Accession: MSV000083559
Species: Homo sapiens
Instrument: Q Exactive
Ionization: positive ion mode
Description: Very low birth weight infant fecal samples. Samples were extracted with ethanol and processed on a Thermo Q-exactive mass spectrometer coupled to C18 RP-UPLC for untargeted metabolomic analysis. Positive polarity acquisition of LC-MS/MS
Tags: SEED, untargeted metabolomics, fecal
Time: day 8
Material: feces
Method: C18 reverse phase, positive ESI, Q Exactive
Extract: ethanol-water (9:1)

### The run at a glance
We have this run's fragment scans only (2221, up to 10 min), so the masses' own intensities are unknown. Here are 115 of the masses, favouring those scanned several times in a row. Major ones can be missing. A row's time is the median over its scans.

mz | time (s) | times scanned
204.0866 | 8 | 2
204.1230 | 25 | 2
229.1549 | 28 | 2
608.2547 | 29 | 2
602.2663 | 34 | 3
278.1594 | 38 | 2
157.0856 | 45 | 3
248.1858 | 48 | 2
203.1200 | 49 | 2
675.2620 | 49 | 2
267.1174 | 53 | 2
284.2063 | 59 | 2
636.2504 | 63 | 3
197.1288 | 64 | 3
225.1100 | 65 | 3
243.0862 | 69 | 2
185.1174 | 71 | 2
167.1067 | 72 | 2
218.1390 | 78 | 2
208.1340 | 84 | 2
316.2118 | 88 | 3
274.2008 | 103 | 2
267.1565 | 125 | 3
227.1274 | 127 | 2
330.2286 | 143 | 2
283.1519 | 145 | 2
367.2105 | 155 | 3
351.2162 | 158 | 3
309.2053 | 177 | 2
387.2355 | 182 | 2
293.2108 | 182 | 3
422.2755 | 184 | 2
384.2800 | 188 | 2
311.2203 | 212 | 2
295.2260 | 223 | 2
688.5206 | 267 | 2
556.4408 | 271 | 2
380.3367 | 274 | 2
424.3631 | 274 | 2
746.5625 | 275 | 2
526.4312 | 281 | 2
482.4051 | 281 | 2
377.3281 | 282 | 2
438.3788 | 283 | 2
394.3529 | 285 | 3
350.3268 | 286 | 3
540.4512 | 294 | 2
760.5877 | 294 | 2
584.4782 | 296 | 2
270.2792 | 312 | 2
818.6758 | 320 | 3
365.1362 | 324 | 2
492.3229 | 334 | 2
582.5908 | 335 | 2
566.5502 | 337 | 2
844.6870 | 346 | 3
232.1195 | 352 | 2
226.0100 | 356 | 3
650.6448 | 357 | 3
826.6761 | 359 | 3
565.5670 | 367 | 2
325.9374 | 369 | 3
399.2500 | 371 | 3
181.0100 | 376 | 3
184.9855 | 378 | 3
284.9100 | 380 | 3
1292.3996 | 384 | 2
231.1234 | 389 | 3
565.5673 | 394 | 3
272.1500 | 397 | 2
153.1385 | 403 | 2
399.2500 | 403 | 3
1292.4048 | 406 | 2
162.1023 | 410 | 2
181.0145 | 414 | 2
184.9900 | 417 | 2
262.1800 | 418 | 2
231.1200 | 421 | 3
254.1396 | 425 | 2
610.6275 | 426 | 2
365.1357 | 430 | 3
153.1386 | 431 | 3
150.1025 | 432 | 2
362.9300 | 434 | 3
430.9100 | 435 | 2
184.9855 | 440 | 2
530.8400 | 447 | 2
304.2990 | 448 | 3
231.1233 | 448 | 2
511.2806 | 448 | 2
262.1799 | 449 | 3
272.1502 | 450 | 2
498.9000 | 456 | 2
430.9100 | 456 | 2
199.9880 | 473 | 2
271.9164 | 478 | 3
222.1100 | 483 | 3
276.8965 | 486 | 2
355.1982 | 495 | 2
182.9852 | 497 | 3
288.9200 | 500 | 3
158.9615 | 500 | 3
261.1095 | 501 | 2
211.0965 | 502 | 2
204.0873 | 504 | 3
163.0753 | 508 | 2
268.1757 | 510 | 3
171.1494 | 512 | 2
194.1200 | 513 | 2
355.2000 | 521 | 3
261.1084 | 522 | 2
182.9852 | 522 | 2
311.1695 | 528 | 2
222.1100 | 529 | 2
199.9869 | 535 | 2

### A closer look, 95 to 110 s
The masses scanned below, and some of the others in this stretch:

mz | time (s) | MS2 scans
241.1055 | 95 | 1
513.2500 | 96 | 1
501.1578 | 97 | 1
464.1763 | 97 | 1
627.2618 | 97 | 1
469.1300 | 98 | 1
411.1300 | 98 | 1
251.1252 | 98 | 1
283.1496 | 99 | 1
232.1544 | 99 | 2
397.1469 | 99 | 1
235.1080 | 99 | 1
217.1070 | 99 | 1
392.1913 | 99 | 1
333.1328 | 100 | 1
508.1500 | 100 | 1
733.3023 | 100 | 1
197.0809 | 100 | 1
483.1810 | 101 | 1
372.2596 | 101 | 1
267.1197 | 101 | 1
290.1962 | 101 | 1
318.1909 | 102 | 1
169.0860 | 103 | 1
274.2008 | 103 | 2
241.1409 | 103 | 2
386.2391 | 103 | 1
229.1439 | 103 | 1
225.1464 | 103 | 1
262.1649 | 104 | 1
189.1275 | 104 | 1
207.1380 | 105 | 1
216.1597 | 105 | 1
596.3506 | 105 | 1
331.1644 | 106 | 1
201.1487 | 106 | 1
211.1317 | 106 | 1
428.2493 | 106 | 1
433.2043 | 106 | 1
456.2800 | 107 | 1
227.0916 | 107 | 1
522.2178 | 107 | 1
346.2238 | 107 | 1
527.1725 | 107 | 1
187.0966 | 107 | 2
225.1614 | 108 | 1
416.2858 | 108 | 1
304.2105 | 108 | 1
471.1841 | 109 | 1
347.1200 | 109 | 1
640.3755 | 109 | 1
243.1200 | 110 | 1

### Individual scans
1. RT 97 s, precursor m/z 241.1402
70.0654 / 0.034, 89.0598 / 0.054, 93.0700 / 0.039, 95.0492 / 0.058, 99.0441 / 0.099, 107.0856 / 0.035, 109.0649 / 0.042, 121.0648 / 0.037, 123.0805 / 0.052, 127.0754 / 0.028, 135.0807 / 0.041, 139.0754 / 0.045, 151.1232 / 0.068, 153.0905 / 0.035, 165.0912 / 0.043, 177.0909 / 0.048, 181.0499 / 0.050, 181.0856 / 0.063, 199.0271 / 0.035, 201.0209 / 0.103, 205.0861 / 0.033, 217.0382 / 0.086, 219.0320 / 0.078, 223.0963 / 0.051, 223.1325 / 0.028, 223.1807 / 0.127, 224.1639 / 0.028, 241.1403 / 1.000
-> Fragments with one fitting formula: 89.0598 C4H9O2+. Possible markers: 89.0598 (polyethylene glycol unit).

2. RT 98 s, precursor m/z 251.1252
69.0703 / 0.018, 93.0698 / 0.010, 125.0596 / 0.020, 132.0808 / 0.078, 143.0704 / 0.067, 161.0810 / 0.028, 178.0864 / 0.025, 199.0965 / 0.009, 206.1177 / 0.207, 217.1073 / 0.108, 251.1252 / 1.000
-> Tentative composition C12H20NaO4+.

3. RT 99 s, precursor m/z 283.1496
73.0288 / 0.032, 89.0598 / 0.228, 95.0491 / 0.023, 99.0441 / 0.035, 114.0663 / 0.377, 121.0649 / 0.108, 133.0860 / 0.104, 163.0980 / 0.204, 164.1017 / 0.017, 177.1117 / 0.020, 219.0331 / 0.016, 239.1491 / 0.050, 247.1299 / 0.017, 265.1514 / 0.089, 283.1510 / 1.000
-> Tentative composition C13H24NaO5+. This scan alone may not settle the call.

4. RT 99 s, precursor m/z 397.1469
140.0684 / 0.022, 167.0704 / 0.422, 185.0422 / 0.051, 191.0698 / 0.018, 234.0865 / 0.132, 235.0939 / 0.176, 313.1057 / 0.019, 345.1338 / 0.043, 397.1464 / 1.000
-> Tentatively Dihydrosyringin, COc1cc(CCCO)cc(OC)c1OC1OC(CO)C(O)C(O)C1O or a related isomer (C17H26O9, [M+Na]+).
Candidates for C17H26O9 [M+Na]+, with the chance of each: Dihydrosyringin, COc1cc(CCCO)cc(OC)c1OC1OC(CO)C(O)C(O)C1O 0.41; something else 0.59
Peak formulas, by exact mass: 167.0704 C9H11O3+; 185.0422 C6H10NaO5+; 191.0698 C11H11O3+; 234.0865 C11H15NaO4+•; 235.0939 C11H16NaO4+; 397.1464 C17H26NaO9+ precursor

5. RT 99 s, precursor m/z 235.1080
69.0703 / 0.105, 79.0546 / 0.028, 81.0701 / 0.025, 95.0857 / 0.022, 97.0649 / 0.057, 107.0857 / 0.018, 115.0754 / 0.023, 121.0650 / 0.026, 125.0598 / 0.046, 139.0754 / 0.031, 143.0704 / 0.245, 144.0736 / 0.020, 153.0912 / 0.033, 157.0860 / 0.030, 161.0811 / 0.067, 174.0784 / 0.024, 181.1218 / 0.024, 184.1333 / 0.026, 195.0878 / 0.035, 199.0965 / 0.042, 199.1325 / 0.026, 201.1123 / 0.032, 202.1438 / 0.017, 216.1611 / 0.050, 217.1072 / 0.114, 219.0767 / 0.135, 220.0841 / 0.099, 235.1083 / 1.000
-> Mass differences fit HCl to 199.1325. Fragments with one fitting formula: 107.0857 C8H11+, 95.0857 C7H11+, 81.0701 C6H9+, 79.0546 C6H7+, 69.0703 C5H9+.

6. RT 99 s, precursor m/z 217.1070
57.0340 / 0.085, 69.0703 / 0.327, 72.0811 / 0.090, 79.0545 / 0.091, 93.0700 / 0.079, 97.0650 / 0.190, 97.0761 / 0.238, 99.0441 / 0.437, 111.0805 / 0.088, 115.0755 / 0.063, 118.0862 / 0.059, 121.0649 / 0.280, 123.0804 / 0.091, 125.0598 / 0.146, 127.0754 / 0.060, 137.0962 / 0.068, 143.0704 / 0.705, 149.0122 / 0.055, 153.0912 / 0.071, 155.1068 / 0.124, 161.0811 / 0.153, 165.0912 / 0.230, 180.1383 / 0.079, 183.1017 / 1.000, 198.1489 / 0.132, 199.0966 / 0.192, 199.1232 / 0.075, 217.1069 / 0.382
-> Ion C10H17O5+, likely [M+H]+ of C10H16O5; structure open.
Peak formulas, by exact mass: 57.0340 C3H5O+; 69.0703 C5H9+; 79.0545 C6H7+; 93.0700 C7H9+; 97.0650 C6H9O+; 99.0441 C5H7O2+; 111.0805 C7H11O+; 115.0755 C6H11O2+; 121.0649 C8H9O+; 123.0804 C8H11O+ (loss of C2H6O4); 125.0598 C7H9O2+ (loss of C3H8O3); 127.0754 C7H11O2+ (loss of C3H6O3); 137.0962 C9H13O+ (loss of CH4O4); 143.0704 C7H11O3+ (loss of C3H6O2); 153.0912 C9H13O2+ (loss of CH2O2 + H2O); 155.1068 C9H15O2+ (loss of CH2O3); 161.0811 C7H13O4+ (loss of C3H4O); 199.0966 C10H15O4+ (loss of H2O); 217.1069 C10H17O5+ precursor

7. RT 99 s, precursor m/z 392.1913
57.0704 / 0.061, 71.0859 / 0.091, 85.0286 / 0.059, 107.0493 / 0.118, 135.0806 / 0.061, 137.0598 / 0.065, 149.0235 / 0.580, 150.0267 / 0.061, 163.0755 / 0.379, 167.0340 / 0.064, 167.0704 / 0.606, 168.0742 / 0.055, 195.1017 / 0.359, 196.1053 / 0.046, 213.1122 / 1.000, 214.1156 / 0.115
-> Appears at about the same time as scan 4, and the two masses fit one molecule, C17H26O9, as [M+Na]+ there and [M+NH4]+ here. Tentatively Dihydrosyringin, COc1cc(CCCO)cc(OC)c1OC1OC(CO)C(O)C(O)C1O or a related isomer (C17H26O9, [M+NH4]+).
Peak formulas, by exact mass: 57.0704 C4H9+; 71.0859 C5H11+; 85.0286 C4H5O2+; 107.0493 C7H7O+; 135.0806 C9H11O+; 137.0598 C8H9O2+; 149.0235 C8H5O3+; 163.0755 C10H11O2+; 167.0340 C8H7O4+; 167.0704 C9H11O3+; 195.1017 C11H15O3+; 213.1122 C11H17O4+

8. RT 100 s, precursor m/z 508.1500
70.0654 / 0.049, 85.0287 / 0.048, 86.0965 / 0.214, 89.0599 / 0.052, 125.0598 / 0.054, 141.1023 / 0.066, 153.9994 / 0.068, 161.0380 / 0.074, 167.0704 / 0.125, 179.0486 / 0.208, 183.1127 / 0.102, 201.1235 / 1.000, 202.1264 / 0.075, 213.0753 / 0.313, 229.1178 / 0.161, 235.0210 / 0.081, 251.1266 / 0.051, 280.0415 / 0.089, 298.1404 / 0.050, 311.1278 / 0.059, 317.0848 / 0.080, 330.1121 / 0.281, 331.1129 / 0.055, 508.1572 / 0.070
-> Fragments with one fitting formula: 89.0599 C4H9O2+, 86.0965 C5H12N+. Possible markers: 86.0965 (leucine or isoleucine immonium).

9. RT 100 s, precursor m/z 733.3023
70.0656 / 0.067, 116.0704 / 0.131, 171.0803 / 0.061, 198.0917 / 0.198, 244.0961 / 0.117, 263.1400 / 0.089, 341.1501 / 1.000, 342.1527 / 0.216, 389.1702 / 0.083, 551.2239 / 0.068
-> Fragments with one fitting formula: 116.0704 C5H10NO2+, 70.0656 C4H8N+.

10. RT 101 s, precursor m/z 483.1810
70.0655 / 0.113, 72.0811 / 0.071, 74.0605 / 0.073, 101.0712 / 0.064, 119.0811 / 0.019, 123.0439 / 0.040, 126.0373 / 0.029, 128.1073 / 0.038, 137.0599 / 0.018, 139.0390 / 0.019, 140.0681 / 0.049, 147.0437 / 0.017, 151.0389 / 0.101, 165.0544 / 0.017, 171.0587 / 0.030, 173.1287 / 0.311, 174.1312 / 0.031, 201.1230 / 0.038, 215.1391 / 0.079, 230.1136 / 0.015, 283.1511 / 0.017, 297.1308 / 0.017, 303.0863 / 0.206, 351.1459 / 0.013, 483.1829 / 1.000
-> Fragments with one fitting formula: 119.0811 C4H11N2O2+, 101.0712 C4H9N2O+, 74.0605 C3H8NO+, 72.0811 C4H10N+, 70.0655 C4H8N+. Possible markers: 70.0655 (proline immonium).

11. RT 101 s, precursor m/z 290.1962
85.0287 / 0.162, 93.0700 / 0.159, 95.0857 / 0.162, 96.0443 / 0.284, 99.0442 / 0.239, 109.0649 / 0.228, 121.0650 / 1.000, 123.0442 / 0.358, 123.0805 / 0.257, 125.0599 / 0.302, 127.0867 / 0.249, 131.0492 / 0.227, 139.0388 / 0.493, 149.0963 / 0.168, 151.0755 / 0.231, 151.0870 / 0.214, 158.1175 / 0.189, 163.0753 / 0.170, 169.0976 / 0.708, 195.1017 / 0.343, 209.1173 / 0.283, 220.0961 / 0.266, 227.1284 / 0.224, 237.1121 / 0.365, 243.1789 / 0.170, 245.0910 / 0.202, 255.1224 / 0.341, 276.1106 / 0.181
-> Tentative composition C14H28NO5+. This scan alone may not settle the call.
Peak formulas, by exact mass: 85.0287 C4H5O2+; 93.0700 C7H9+; 95.0857 C7H11+; 96.0443 C5H6NO+; 99.0442 C5H7O2+; 109.0649 C7H9O+; 121.0650 C8H9O+; 123.0442 C7H7O2+; 123.0805 C8H11O+; 125.0599 C7H9O2+; 131.0492 C9H7O+; 139.0388 C7H7O3+; 149.0963 C10H13O+; 151.0755 C9H11O2+; 158.1175 C8H16NO2+; 195.1017 C11H15O3+; 209.1173 C12H17O3+; 227.1284 C12H19O4+

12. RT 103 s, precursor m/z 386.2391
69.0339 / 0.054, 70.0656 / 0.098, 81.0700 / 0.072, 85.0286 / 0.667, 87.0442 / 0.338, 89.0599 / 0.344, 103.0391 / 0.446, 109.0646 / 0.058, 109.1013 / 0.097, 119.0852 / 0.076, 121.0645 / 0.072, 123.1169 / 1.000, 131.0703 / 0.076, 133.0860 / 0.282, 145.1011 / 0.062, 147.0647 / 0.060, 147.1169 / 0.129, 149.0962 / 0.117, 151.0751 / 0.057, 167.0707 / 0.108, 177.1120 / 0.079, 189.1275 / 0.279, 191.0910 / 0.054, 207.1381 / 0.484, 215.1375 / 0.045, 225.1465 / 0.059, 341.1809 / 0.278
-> Ion C16H36NO9+, likely [M+NH4]+ of C16H32O9; structure open. This scan alone may not settle the call.
Peak formulas, by exact mass: 69.0339 C4H5O+; 81.0700 C6H9+; 85.0286 C4H5O2+; 87.0442 C4H7O2+; 89.0599 C4H9O2+; 103.0391 C4H7O3+; 109.0646 C7H9O+; 109.1013 C8H13+; 119.0852 C9H11+; 121.0645 C8H9O+; 123.1169 C9H15+; 131.0703 C6H11O3+; 133.0860 C6H13O3+; 145.1011 C11H13+; 147.0647 C6H11O4+; 147.1169 C11H15+; 149.0962 C10H13O+; 151.0751 C9H11O2+; 167.0707 C9H11O3+; 177.1120 C8H17O4+; 189.1275 C13H17O+; 191.0910 C8H15O5+; 207.1381 C13H19O2+; 341.1809 C14H29O9+ (loss of C2H7N)

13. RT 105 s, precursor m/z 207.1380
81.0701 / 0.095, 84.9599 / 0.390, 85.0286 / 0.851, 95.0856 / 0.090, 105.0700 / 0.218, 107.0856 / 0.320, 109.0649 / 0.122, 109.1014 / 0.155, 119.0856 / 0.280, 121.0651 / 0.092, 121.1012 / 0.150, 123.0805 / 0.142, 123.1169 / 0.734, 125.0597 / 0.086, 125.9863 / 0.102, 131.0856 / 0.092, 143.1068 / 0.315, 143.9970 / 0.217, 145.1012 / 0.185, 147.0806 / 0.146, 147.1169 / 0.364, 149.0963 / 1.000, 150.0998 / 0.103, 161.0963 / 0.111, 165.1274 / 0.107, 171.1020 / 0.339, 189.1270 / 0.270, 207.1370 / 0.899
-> Ion C13H19O2+, likely [M+H]+ of C13H18O2; structure open.
Peak formulas, by exact mass: 81.0701 C6H9+; 85.0286 C4H5O2+; 95.0856 C7H11+; 105.0700 C8H9+; 107.0856 C8H11+; 109.0649 C7H9O+ (loss of C6H10O); 109.1014 C8H13+ (loss of C5H6O2); 119.0856 C9H11+ (loss of C4H8O2); 121.0651 C8H9O+ (loss of C5H10O); 121.1012 C9H13+ (loss of C4H6O2); 123.0805 C8H11O+ (loss of C5H8O); 123.1169 C9H15+ (loss of C4H4O2); 125.0597 C7H9O2+ (loss of C6H10); 131.0856 C10H11+ (loss of C3H8O2); 143.1068 C8H15O2+ (loss of C5H4); 145.1012 C11H13+ (loss of C2H6O2); 147.0806 C10H11O+ (loss of C3H8O); 147.1169 C11H15+ (loss of C2H4O2); 149.0963 C10H13O+ (loss of C3H6O); 161.0963 C11H13O+ (loss of C2H6O); 165.1274 C11H17O+ (loss of C2H2O); 189.1270 C13H17O+ (loss of H2O); 207.1370 C13H19O2+ precursor

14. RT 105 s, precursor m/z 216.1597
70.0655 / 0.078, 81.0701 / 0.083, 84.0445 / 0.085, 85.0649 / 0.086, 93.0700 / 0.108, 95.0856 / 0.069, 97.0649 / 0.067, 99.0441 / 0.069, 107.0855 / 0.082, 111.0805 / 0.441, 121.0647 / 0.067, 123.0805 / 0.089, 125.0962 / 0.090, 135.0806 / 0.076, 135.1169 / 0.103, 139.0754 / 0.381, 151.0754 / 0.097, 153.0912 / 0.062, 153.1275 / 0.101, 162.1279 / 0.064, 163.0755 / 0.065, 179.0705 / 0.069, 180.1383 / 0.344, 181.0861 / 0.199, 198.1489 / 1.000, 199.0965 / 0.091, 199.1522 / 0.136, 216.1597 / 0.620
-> Ion C11H22NO3+, likely [M+H]+ of C11H21NO3; structure open.
Peak formulas, by exact mass: 70.0655 C4H8N+; 81.0701 C6H9+; 84.0445 C4H6NO+; 85.0649 C5H9O+; 93.0700 C7H9+; 95.0856 C7H11+; 97.0649 C6H9O+; 99.0441 C5H7O2+; 107.0855 C8H11+; 111.0805 C7H11O+; 121.0647 C8H9O+; 123.0805 C8H11O+; 125.0962 C8H13O+ (loss of C3H9NO2); 135.0806 C9H11O+; 135.1169 C10H15+; 139.0754 C8H11O2+; 153.0912 C9H13O2+; 153.1275 C10H17O+ (loss of CH5NO2); 162.1279 C11H16N+ (loss of 3 H2O); 180.1383 C11H18NO+ (loss of 2 H2O); 198.1489 C11H20NO2+ (loss of H2O); 216.1597 C11H22NO3+ precursor

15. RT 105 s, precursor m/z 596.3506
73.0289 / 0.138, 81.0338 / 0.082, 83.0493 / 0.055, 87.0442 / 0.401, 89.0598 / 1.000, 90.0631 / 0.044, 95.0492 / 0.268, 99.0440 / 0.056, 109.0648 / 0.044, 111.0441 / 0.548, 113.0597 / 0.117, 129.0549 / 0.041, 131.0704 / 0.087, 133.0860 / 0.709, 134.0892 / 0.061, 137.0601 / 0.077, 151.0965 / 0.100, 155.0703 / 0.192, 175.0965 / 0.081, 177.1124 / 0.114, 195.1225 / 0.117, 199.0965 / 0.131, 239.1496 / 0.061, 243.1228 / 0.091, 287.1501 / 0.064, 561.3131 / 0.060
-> Fragments with one fitting formula: 89.0598 C4H9O2+, 87.0442 C4H7O2+, 73.0289 C3H5O2+. Possible markers: 89.0598 (polyethylene glycol unit).

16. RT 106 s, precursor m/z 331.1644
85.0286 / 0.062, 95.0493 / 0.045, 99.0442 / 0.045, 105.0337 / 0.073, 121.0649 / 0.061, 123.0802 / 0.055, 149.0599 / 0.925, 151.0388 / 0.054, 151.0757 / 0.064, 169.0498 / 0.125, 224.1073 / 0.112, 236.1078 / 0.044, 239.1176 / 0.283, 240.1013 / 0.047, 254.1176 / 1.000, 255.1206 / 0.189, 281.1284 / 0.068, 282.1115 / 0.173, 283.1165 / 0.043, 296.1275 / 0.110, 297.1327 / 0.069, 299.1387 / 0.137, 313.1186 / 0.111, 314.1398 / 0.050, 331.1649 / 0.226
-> Composition C18H23N2O4+; not identified further.
Peak formulas, by exact mass: 85.0286 C4H5O2+; 95.0493 C6H7O+; 99.0442 C5H7O2+; 105.0337 C7H5O+; 121.0649 C8H9O+; 123.0802 C8H11O+; 149.0599 C9H9O2+; 151.0388 C8H7O3+; 151.0757 C9H11O2+; 169.0498 C8H9O4+; 224.1073 C15H14NO+; 236.1078 C16H14NO+; 239.1176 C15H15N2O+ (loss of C3H8O3); 240.1013 C15H14NO2+ (loss of C3H9NO2); 254.1176 C16H16NO2+ (loss of C2H7NO2); 281.1284 C17H17N2O2+; 282.1115 C17H16NO3+; 296.1275 C18H18NO3+ (loss of H2O + NH3); 299.1387 C17H19N2O3+ (loss of CH4O); 314.1398 C18H20NO4+ (loss of NH3); 331.1649 C18H23N2O4+ precursor

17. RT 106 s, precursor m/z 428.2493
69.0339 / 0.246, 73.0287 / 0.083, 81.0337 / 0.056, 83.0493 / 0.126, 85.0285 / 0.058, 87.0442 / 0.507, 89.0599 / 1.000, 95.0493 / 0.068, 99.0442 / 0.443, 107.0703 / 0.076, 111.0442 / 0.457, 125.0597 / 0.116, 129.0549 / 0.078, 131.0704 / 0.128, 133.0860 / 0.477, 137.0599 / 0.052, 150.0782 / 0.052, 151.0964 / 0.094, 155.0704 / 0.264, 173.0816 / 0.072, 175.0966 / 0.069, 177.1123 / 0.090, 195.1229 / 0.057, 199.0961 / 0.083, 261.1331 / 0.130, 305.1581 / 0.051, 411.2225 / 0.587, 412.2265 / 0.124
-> Ion C18H38NO10+, likely [M+NH4]+ of C18H34O10; structure open.
Peak formulas, by exact mass: 69.0339 C4H5O+; 73.0287 C3H5O2+; 81.0337 C5H5O+; 83.0493 C5H7O+; 85.0285 C4H5O2+; 87.0442 C4H7O2+; 89.0599 C4H9O2+; 95.0493 C6H7O+; 99.0442 C5H7O2+; 107.0703 C4H11O3+; 111.0442 C6H7O2+; 125.0597 C7H9O2+; 129.0549 C6H9O3+; 131.0704 C6H11O3+; 133.0860 C6H13O3+; 137.0599 C8H9O2+; 151.0964 C6H15O4+; 155.0704 C8H11O3+; 173.0816 C8H13O4+; 175.0966 C8H15O4+; 177.1123 C8H17O4+; 195.1229 C8H19O5+; 199.0961 C10H15O4+; 411.2225 C18H35O10+ (loss of NH3)

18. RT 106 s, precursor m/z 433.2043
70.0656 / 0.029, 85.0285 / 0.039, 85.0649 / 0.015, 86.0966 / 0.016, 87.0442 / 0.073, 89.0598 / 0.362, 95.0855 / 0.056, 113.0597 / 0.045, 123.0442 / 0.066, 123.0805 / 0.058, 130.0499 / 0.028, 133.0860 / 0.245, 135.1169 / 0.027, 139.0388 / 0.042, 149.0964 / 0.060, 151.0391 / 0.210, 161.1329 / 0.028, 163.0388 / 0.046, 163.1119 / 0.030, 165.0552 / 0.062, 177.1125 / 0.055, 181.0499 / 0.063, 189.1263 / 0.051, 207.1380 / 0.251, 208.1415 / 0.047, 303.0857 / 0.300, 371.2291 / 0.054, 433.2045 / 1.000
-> Comes out with scan 17, and together they fit one molecule, C18H34O10, as [M+NH4]+ there and [M+Na]+ here. That would make the ion C18H34NaO10+.
Peak formulas, by exact mass: 85.0285 C4H5O2+; 85.0649 C5H9O+; 87.0442 C4H7O2+; 89.0598 C4H9O2+; 95.0855 C7H11+; 113.0597 C6H9O2+; 123.0442 C7H7O2+; 123.0805 C8H11O+; 133.0860 C6H13O3+; 135.1169 C10H15+; 139.0388 C7H7O3+; 149.0964 C10H13O+; 151.0391 C8H7O3+; 161.1329 C12H17+; 163.0388 C9H7O3+; 163.1119 C11H15O+; 165.0552 C9H9O3+; 177.1125 C8H17O4+; 181.0499 C9H9O4+; 207.1380 C13H19O2+; 433.2045 C18H34NaO10+ precursor

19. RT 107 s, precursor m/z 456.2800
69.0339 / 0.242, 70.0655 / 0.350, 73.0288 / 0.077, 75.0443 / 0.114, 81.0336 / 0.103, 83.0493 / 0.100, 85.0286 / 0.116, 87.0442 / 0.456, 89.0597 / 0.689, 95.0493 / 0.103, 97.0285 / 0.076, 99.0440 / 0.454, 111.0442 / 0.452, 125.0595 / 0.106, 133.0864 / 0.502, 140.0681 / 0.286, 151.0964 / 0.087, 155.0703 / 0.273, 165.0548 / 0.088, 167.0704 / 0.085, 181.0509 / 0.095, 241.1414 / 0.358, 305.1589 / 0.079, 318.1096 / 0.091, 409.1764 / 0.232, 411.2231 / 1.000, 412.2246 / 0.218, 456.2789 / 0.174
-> Mass differences fit C2H7N to 411.2231. Fragments with one fitting formula: 133.0864 C6H13O3+, 89.0597 C4H9O2+, 87.0442 C4H7O2+, 85.0286 C4H5O2+, 75.0443 C3H7O2+, 73.0288 C3H5O2+, 70.0655 C4H8N+, 69.0339 C4H5O+. Possible markers: 133.0864 (polyethylene glycol unit), 89.0597 (polyethylene glycol unit), 70.0655 (proline immonium).

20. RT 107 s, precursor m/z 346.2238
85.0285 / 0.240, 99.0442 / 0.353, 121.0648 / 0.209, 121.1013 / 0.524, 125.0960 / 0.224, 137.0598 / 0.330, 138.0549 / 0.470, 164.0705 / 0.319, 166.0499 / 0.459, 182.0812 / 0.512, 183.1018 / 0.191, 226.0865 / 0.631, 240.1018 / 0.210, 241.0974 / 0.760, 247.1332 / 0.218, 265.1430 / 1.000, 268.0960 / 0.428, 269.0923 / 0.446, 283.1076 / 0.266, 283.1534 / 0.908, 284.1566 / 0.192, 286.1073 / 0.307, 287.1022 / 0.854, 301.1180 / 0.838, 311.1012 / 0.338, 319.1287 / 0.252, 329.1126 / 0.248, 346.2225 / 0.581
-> Tentative composition C17H32NO6+. This scan alone may not settle the call.
Peak formulas, by exact mass: 85.0285 C4H5O2+; 99.0442 C5H7O2+; 121.0648 C8H9O+; 121.1013 C9H13+; 125.0960 C8H13O+; 137.0598 C8H9O2+; 164.0705 C9H10NO2+; 166.0499 C8H8NO3+; 182.0812 C9H12NO3+; 183.1018 C10H15O3+; 247.1332 C15H19O3+; 265.1430 C15H21O4+; 283.1534 C15H23O5+; 346.2225 C17H32NO6+ precursor

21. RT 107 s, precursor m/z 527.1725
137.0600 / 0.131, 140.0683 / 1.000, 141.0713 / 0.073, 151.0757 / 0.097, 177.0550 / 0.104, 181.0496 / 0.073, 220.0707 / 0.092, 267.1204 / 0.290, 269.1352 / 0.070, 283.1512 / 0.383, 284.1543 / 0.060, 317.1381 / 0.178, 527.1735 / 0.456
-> Tentative composition C22H32NaO13+.
Peak formulas, by exact mass: 137.0600 C8H9O2+; 151.0757 C9H11O2+; 177.0550 C10H9O3+; 181.0496 C9H9O4+; 267.1204 C12H20NaO5+; 269.1352 C12H22NaO5+; 283.1512 C13H24NaO5+; 527.1735 C22H32NaO13+ precursor

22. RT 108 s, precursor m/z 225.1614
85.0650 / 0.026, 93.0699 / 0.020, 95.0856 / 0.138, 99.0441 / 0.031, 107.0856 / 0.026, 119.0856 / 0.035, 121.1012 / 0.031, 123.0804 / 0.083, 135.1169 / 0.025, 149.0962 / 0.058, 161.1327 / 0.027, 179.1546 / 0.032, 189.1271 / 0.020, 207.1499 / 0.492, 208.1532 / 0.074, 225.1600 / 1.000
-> Ion C12H21N2O2+, likely [M+H]+ of C12H20N2O2; structure open.
Peak formulas, by exact mass: 85.0650 C5H9O+; 93.0699 C7H9+; 95.0856 C7H11+; 99.0441 C5H7O2+; 107.0856 C8H11+; 119.0856 C9H11+; 121.1012 C9H13+; 123.0804 C8H11O+; 135.1169 C10H15+ (loss of C2H6N2O2); 149.0962 C10H13O+ (loss of C2H8N2O); 179.1546 C11H19N2+ (loss of CH2O2); 207.1499 C12H19N2O+ (loss of H2O); 225.1600 C12H21N2O2+ precursor

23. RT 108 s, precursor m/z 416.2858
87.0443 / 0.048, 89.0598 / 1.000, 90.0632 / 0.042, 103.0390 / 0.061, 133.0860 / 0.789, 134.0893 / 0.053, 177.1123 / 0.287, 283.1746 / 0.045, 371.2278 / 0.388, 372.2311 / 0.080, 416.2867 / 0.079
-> Ion C18H42NO9+, likely [M+NH4]+ of C18H38O9; structure open. Class: Organooxygen compounds.
Candidates for C18H38O9 [M+NH4]+, with the chance of each: 3,6,9,12,15,18,21,24-octaoxahexacosan-1-ol, CCOCCOCCOCCOCCOCCOCCOCCOCCO 0.41; something else 0.59
Peak formulas, by exact mass: 87.0443 C4H7O2+; 89.0598 C4H9O2+; 103.0390 C4H7O3+; 133.0860 C6H13O3+; 177.1123 C8H17O4+; 283.1746 C12H27O7+; 371.2278 C16H35O9+ (loss of C2H7N); 416.2867 C18H42NO9+ precursor

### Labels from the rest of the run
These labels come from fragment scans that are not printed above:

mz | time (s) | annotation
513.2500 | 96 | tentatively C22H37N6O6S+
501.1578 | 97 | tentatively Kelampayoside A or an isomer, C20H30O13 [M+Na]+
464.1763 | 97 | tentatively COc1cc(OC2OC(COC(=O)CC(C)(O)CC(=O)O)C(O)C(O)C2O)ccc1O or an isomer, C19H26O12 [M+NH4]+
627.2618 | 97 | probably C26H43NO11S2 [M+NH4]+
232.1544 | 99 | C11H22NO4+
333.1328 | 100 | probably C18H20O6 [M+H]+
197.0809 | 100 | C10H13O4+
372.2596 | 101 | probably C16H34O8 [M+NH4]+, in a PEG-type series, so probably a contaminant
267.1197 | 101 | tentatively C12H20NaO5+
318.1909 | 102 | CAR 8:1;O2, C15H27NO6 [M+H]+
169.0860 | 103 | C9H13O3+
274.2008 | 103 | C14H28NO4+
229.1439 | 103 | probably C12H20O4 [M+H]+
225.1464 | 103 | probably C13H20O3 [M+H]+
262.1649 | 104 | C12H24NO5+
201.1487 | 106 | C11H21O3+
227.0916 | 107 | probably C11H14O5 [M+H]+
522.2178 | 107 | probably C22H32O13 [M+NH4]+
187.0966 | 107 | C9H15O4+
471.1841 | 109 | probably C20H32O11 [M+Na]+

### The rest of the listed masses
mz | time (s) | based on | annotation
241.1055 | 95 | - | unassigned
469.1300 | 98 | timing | probably [M+Na]+ of the molecule that gives 464.1763 (C19H26O12)
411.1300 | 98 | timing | probably [M+H-2H2O]+ of the molecule that gives 464.1763 (C19H26O12)
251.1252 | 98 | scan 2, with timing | probably [M+Na]+ of the molecule that gives 229.1439 (C12H20O4)
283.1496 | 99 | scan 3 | tentatively C13H24NaO5+
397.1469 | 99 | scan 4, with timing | probably [M+Na]+ of the molecule that gives 392.1913 (tentatively Dihydrosyringin or an isomer)
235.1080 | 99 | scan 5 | unassigned
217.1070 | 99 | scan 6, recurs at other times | probably C10H16O5 [M+H]+ (perhaps background, or a peak's tail)
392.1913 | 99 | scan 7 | tentatively Dihydrosyringin or an isomer, C17H26O9 [M+NH4]+
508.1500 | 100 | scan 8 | unassigned
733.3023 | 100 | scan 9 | unassigned
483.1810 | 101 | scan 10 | unassigned
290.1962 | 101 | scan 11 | tentatively C14H28NO5+
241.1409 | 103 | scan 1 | unassigned
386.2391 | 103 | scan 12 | probably C16H32O9 [M+NH4]+
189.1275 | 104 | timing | probably [M+H-H2O]+ of the molecule that gives 207.1380 (C13H18O2)
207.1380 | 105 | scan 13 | probably C13H18O2 [M+H]+
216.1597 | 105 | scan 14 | probably C11H21NO3 [M+H]+
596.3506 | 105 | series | probably a PEG-type polymer or detergent, one of a series with steps of C2H4O
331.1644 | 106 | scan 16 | C18H23N2O4+
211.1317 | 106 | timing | probably [M+H-H2O]+ of the molecule that gives 229.1439 (C12H20O4)
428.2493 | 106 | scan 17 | probably C18H34O10 [M+NH4]+, in a PEG-type series, so probably a contaminant
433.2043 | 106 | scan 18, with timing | probably [M+Na]+ of the molecule that gives 428.2493 (C18H34O10), in a PEG-type series, so probably a contaminant
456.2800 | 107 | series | probably a PEG-type polymer or detergent, one of a series with steps of C2H4O
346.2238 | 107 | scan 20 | tentatively C17H32NO6+
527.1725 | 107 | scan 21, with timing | probably [M+Na]+ of the molecule that gives 522.2178 (C22H32O13)
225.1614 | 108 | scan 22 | probably C12H20N2O2 [M+H]+
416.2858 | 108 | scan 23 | probably C18H38O9 [M+NH4]+, in a PEG-type series, so probably a contaminant
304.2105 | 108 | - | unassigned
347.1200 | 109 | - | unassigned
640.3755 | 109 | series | probably a PEG-type polymer or detergent, one of a series with steps of C2H4O
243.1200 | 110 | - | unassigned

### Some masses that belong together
- At 97 s, 3 masses probably come from one molecule, tentatively COc1cc(OC2OC(COC(=O)CC(C)(O)CC(=O)O)C(O)C(O)C2O)ccc1O or an isomer (C19H26O12): 464.1763 [M+NH4]+, 469.1300 [M+Na]+ and 411.1300 [M+H-2H2O]+.
- At 99 s, 2 masses probably come from one molecule, tentatively Dihydrosyringin or an isomer (C17H26O9): 392.1913 [M+NH4]+ and 397.1469 [M+Na]+.
- At 103 s, 3 masses probably come from one molecule, C12H20O4: 229.1439 [M+H]+, 251.1252 [M+Na]+ and 211.1317 [M+H-H2O]+.
- At 105 s, 2 masses probably come from one molecule, C13H18O2: 207.1380 [M+H]+ and 189.1275 [M+H-H2O]+.
- At 106 s, 2 masses probably come from one molecule, C18H34O10, in a PEG-type series, so probably a contaminant: 428.2493 [M+NH4]+ and 433.2043 [M+Na]+.
- At 107 s, 2 masses probably come from one molecule, C22H32O13: 522.2178 [M+NH4]+ and 527.1725 [M+Na]+.